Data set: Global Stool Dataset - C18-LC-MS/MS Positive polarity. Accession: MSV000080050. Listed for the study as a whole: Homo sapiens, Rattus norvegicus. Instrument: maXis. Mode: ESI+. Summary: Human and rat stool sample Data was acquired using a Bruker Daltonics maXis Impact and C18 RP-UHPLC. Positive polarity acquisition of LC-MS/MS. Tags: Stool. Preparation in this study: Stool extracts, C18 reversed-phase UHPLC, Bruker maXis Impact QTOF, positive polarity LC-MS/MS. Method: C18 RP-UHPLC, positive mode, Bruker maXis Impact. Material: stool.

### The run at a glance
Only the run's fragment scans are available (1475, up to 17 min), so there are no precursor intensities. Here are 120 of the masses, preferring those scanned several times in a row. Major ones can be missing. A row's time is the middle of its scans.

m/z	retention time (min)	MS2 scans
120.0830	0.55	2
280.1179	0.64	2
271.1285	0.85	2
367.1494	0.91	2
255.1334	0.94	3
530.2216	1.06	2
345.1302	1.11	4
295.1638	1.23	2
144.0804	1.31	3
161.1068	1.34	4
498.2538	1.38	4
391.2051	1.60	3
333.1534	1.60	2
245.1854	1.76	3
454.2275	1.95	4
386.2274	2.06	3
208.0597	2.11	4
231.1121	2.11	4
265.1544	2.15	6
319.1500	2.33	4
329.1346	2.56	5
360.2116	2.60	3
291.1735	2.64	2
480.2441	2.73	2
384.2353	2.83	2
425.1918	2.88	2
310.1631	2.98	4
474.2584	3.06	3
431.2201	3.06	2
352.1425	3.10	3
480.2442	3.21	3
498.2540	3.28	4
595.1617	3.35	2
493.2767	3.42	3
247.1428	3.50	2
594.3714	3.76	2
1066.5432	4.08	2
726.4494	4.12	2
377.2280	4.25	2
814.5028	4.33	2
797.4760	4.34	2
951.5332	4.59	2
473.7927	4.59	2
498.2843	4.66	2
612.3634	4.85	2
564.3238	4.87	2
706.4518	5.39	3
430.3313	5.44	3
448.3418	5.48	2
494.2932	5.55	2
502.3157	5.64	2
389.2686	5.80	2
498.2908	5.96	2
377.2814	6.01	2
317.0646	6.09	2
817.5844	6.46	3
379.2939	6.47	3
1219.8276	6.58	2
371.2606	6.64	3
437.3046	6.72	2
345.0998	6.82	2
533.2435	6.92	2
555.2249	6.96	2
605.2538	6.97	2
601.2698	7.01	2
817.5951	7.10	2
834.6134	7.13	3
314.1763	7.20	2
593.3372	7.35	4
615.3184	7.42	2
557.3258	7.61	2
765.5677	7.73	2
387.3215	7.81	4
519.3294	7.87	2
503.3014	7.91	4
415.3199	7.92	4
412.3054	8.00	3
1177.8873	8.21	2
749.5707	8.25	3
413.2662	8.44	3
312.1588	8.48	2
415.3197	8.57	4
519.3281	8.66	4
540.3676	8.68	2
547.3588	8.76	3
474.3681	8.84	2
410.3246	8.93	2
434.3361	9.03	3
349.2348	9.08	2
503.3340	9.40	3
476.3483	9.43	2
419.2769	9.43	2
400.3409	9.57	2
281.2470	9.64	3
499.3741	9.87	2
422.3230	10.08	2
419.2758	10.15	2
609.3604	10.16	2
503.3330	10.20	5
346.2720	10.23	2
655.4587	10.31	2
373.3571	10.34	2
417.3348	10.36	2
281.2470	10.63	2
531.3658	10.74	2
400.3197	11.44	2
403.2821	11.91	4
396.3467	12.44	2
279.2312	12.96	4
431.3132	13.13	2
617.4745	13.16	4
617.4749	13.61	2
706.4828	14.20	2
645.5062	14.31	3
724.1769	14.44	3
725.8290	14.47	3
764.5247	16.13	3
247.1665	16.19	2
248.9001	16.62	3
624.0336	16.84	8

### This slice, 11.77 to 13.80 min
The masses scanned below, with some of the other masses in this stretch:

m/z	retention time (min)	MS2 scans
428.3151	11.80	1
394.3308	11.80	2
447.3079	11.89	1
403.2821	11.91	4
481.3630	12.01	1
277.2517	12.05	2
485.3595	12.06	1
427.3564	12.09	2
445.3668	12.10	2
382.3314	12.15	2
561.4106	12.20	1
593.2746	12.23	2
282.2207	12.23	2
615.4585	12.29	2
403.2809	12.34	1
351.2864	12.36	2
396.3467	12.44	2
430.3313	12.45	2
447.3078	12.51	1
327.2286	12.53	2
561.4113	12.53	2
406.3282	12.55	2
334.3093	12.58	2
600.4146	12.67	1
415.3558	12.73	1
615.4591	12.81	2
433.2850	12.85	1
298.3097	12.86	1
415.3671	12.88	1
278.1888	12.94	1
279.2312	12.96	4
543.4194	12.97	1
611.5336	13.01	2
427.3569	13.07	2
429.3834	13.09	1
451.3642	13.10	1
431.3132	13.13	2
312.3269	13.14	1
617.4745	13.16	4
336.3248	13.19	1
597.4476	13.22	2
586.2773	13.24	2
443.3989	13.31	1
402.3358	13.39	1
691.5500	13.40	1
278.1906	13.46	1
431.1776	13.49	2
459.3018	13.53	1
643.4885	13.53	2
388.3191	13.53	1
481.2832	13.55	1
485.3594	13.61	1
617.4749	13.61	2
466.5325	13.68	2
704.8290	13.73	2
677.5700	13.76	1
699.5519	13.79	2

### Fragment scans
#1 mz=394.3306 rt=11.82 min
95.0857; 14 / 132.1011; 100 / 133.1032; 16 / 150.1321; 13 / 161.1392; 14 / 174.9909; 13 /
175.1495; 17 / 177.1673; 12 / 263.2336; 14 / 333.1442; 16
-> Composition C24H44NO3+; not identified further. Confidence 0.93.
Annotated peaks:
- 263.2336 C18H31O+
- 175.1495 C13H19+
- 132.1011 C6H14NO2+
- 95.0857 C7H11+

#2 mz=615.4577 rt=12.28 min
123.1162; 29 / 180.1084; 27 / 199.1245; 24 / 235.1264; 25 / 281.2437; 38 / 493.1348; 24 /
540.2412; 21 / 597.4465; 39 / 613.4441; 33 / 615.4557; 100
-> Tentative composition C36H64NaO6+. A better scan would help confirm this.

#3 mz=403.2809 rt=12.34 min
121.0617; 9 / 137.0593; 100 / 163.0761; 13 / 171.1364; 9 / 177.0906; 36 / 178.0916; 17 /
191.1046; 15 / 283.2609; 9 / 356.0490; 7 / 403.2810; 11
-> Tentative formulas, best first: C20H39N2O6+ 0.15.

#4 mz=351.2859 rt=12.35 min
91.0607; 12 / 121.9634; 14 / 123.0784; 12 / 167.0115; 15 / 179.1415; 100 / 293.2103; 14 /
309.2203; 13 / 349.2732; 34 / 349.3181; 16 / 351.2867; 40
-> C20H40NaO3+; most likely C20H40O3 as [M+Na]+. No structure assigned. Another ion of the same compound would help confirm this. Confidence 0.71.
Annotated peaks:
- 351.2867 C20H40NaO3+ (precursor)
- 293.2103 C16H30NaO3+ loss of C4H10

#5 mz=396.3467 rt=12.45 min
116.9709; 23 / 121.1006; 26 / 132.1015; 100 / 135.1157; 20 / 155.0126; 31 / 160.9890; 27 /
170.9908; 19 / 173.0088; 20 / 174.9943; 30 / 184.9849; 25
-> Tentative composition C24H46NO3+. Some main peaks are unassigned, so the spectrum may be mixed.

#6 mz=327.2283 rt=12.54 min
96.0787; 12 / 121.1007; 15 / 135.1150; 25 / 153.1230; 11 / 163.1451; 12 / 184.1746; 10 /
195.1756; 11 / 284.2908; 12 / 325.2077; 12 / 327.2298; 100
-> Tentative composition C20H32NaO2+. A better scan would help confirm this.

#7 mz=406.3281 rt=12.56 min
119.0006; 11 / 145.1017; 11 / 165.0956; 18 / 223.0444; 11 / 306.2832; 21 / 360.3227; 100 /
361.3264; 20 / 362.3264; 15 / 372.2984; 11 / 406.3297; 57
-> Tentative composition C25H44NO3+. A better scan would help confirm this. Confidence 0.82.
Annotated peaks:
- 406.3297 C25H44NO3+ (precursor)
- 360.3227 C24H42NO+ loss of CH2O2
- 145.1017 C11H13+

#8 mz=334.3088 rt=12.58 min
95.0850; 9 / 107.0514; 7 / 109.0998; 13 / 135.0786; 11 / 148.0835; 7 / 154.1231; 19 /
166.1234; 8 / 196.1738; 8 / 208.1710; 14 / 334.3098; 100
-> Tentative composition C22H40NO+. A better scan would help confirm this.

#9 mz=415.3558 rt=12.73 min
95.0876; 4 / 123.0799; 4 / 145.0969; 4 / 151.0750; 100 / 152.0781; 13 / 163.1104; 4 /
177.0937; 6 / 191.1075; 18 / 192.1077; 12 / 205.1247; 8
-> Tentative composition C28H47O2+. Another ion of the same compound would help confirm this. Confidence 0.52.
Annotated peaks:
- 191.1075 C12H15O2+
- 163.1104 C11H15O+
- 151.0750 C9H11O2+

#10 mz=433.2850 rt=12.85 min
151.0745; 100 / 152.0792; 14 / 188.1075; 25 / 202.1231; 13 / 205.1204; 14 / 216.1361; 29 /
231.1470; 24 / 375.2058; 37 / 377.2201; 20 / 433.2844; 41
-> [M+H]+ of C28H36N2O2; best candidate, uncertain: CCOc1ccc2c(c1)C(C)=CC(C)(C)N2c1cc(OCC)cc2c1NC(C)(C)C=C2C. Confidence 0.67.
Possible structures for C28H36N2O2 [M+H]+ (probability):
- CCOc1ccc2c(c1)C(C)=CC(C)(C)N2c1cc(OCC)cc2c1NC(C)(C)C=C2C: 67%
- none of these: 33%
Annotated peaks:
- 433.2844 C28H37N2O2+ (precursor)
- 377.2201 C24H29N2O2+ loss of C4H8
- 375.2058 C24H27N2O2+ loss of C4H10
- 231.1470 C14H19N2O+
- 216.1361 C14H18NO+
- 205.1204 C13H17O2+
- 202.1231 C13H16NO+
- 188.1075 C12H14NO+
- 151.0745 C9H11O2+

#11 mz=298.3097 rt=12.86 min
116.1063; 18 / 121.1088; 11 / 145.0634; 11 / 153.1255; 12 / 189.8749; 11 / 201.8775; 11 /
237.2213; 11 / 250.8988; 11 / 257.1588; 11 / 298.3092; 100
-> Tentative composition C19H40NO+.

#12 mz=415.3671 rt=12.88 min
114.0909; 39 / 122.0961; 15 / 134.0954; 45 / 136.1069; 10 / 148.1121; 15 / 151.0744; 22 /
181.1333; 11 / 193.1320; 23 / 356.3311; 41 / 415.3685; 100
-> Tentative formulas, best first: C27H47N2O+ 0.31.

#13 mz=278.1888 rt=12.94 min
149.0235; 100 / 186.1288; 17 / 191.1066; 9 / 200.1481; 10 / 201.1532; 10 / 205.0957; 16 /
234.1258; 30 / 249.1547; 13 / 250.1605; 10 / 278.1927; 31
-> Tentative composition C20H24N+. A better scan would help confirm this. Some main peaks are unassigned, so the spectrum may be mixed.

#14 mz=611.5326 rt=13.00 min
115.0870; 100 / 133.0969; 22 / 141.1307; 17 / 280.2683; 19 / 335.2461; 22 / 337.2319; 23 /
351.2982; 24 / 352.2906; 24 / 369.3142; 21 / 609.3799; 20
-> Composition C36H71N2O5+; not identified further. A better scan would help confirm this.

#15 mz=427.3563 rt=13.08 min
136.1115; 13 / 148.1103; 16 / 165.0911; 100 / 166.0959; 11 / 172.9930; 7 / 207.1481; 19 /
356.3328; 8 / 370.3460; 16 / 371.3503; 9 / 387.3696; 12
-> Tentative composition C29H47O2+. A better scan would help confirm this. Confidence 0.84.
Annotated peaks:
- 165.0911 C10H13O2+

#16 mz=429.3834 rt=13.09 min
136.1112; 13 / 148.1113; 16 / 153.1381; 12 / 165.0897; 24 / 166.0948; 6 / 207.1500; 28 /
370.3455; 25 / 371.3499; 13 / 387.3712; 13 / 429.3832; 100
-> Tentative composition C28H49N2O+. Confidence 0.87.
Annotated peaks:
- 429.3832 C28H49N2O+ (precursor)
- 387.3712 C26H47N2+ loss of C2H2O
- 370.3455 C26H44N+ loss of C2H5NO
- 207.1500 C12H19N2O+
- 153.1381 C9H17N2+
- 148.1113 C10H14N+
- 136.1112 C9H14N+

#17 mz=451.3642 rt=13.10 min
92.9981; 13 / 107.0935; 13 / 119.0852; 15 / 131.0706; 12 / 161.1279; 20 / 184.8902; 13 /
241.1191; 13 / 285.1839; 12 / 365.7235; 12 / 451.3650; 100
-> Tentative composition C28H48N2NaO+. Another ion of the same compound would help confirm this.

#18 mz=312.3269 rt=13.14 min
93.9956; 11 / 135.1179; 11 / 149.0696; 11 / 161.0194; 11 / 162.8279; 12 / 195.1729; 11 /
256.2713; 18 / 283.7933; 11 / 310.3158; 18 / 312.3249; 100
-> Tentative composition C20H42NO+. A better scan would help confirm this. Some main peaks are unassigned, so the spectrum may be mixed.

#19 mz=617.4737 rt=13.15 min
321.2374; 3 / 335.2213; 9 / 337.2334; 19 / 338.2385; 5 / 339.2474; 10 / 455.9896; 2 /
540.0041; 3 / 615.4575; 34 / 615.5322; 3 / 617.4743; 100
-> Tentative composition C36H66NaO6+. A better scan would help confirm this.

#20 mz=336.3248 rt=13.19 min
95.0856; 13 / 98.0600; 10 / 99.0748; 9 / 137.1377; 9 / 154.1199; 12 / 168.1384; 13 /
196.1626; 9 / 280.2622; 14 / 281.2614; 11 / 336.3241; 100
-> Tentative composition C22H42NO+. A better scan would help confirm this.

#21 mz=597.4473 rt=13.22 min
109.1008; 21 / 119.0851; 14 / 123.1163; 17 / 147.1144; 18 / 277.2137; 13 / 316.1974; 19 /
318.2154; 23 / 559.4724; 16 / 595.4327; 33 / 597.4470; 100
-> Tentative formulas, best first: C33H61N2O7+ 0.18.

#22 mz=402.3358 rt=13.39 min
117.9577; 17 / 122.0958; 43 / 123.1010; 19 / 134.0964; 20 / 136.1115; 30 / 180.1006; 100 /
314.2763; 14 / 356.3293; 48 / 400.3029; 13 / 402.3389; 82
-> Tentative composition C26H44NO2+. A better scan would help confirm this. Confidence 0.81.
Annotated peaks:
- 402.3389 C26H44NO2+ (precursor)
- 356.3293 C25H42N+ loss of CH2O2
- 180.1006 C10H14NO2+
- 136.1115 C9H14N+
- 134.0964 C9H12N+
- 122.0958 C8H12N+

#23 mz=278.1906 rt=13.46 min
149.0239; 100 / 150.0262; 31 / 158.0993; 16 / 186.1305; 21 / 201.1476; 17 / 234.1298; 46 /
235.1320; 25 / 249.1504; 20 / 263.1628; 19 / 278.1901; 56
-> Tentative composition C20H24N+. A better scan would help confirm this. Some main peaks are unassigned, so the spectrum may be mixed.

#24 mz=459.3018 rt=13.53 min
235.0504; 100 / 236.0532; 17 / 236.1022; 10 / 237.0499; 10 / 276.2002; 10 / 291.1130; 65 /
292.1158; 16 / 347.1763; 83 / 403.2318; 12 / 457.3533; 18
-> Tentative composition C28H40N2NaO2+. A better scan would help confirm this.

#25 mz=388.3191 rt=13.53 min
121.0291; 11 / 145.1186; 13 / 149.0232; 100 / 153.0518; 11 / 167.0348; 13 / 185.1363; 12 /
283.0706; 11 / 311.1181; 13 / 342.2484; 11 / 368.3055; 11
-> Tentative composition C25H42NO2+. A better scan would help confirm this. Some main peaks are unassigned, so the spectrum may be mixed.

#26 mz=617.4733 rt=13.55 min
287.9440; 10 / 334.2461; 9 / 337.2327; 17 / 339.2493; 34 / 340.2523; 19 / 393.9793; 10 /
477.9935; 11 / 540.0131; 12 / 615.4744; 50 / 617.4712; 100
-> Tentative composition C36H66NaO6+. A better scan would help confirm this.

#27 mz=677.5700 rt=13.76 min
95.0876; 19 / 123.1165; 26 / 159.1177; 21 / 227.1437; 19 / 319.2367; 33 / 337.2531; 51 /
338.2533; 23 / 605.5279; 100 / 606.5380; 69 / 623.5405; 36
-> Neutral losses: 3 H2O to 623.5405.

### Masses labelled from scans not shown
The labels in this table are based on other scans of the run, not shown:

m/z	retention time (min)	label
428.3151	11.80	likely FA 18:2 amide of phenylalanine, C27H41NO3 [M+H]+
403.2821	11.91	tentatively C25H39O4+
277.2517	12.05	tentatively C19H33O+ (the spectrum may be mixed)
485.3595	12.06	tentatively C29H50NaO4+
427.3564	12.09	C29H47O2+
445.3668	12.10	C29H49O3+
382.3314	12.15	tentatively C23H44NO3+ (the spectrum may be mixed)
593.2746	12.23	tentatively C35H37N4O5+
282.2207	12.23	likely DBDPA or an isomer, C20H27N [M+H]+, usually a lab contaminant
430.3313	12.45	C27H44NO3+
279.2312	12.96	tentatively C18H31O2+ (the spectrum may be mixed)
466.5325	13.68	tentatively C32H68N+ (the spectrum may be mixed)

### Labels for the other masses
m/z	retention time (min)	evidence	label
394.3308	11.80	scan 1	C24H44NO3+
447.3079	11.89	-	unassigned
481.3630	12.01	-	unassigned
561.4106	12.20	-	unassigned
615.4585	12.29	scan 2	tentatively C36H64NaO6+
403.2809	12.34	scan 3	unassigned
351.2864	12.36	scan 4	probably C20H40O3 [M+Na]+
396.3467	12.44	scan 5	tentatively C24H46NO3+ (the spectrum may be mixed)
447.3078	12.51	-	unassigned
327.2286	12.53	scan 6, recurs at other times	tentatively C20H32NaO2+ (perhaps background, or a peak's tail)
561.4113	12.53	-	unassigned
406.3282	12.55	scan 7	tentatively C25H44NO3+
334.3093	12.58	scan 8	tentatively C22H40NO+
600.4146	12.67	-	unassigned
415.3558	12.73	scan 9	tentatively C28H47O2+
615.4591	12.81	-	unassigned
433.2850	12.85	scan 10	tentatively CCOc1ccc2c(c1)C(C)=CC(C)(C)N2c1cc(OCC)cc2c1NC(C)(C)C=C2C, C28H36N2O2 [M+H]+, usually a lab contaminant
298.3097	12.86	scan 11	tentatively C19H40NO+
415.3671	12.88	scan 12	unassigned
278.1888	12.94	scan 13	tentatively C20H24N+ (the spectrum may be mixed)
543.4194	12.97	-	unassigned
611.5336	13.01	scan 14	probably C36H71N2O5+
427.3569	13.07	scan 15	tentatively C29H47O2+
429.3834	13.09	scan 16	tentatively C28H49N2O+
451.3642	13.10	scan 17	tentatively C28H48N2NaO+
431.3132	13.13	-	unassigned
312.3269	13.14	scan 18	tentatively C20H42NO+ (the spectrum may be mixed)
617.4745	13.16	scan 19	tentatively C36H66NaO6+
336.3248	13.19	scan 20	tentatively C22H42NO+
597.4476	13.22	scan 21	unassigned
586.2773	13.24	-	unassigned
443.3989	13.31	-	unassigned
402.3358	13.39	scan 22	tentatively C26H44NO2+
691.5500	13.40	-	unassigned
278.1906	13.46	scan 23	tentatively C20H24N+ (the spectrum may be mixed)
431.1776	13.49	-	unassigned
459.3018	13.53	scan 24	tentatively C28H40N2NaO2+
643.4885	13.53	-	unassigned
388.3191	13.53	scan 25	tentatively C25H42NO2+ (the spectrum may be mixed)
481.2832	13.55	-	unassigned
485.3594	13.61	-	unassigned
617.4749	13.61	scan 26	tentatively C36H66NaO6+
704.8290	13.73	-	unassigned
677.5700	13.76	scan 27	unassigned
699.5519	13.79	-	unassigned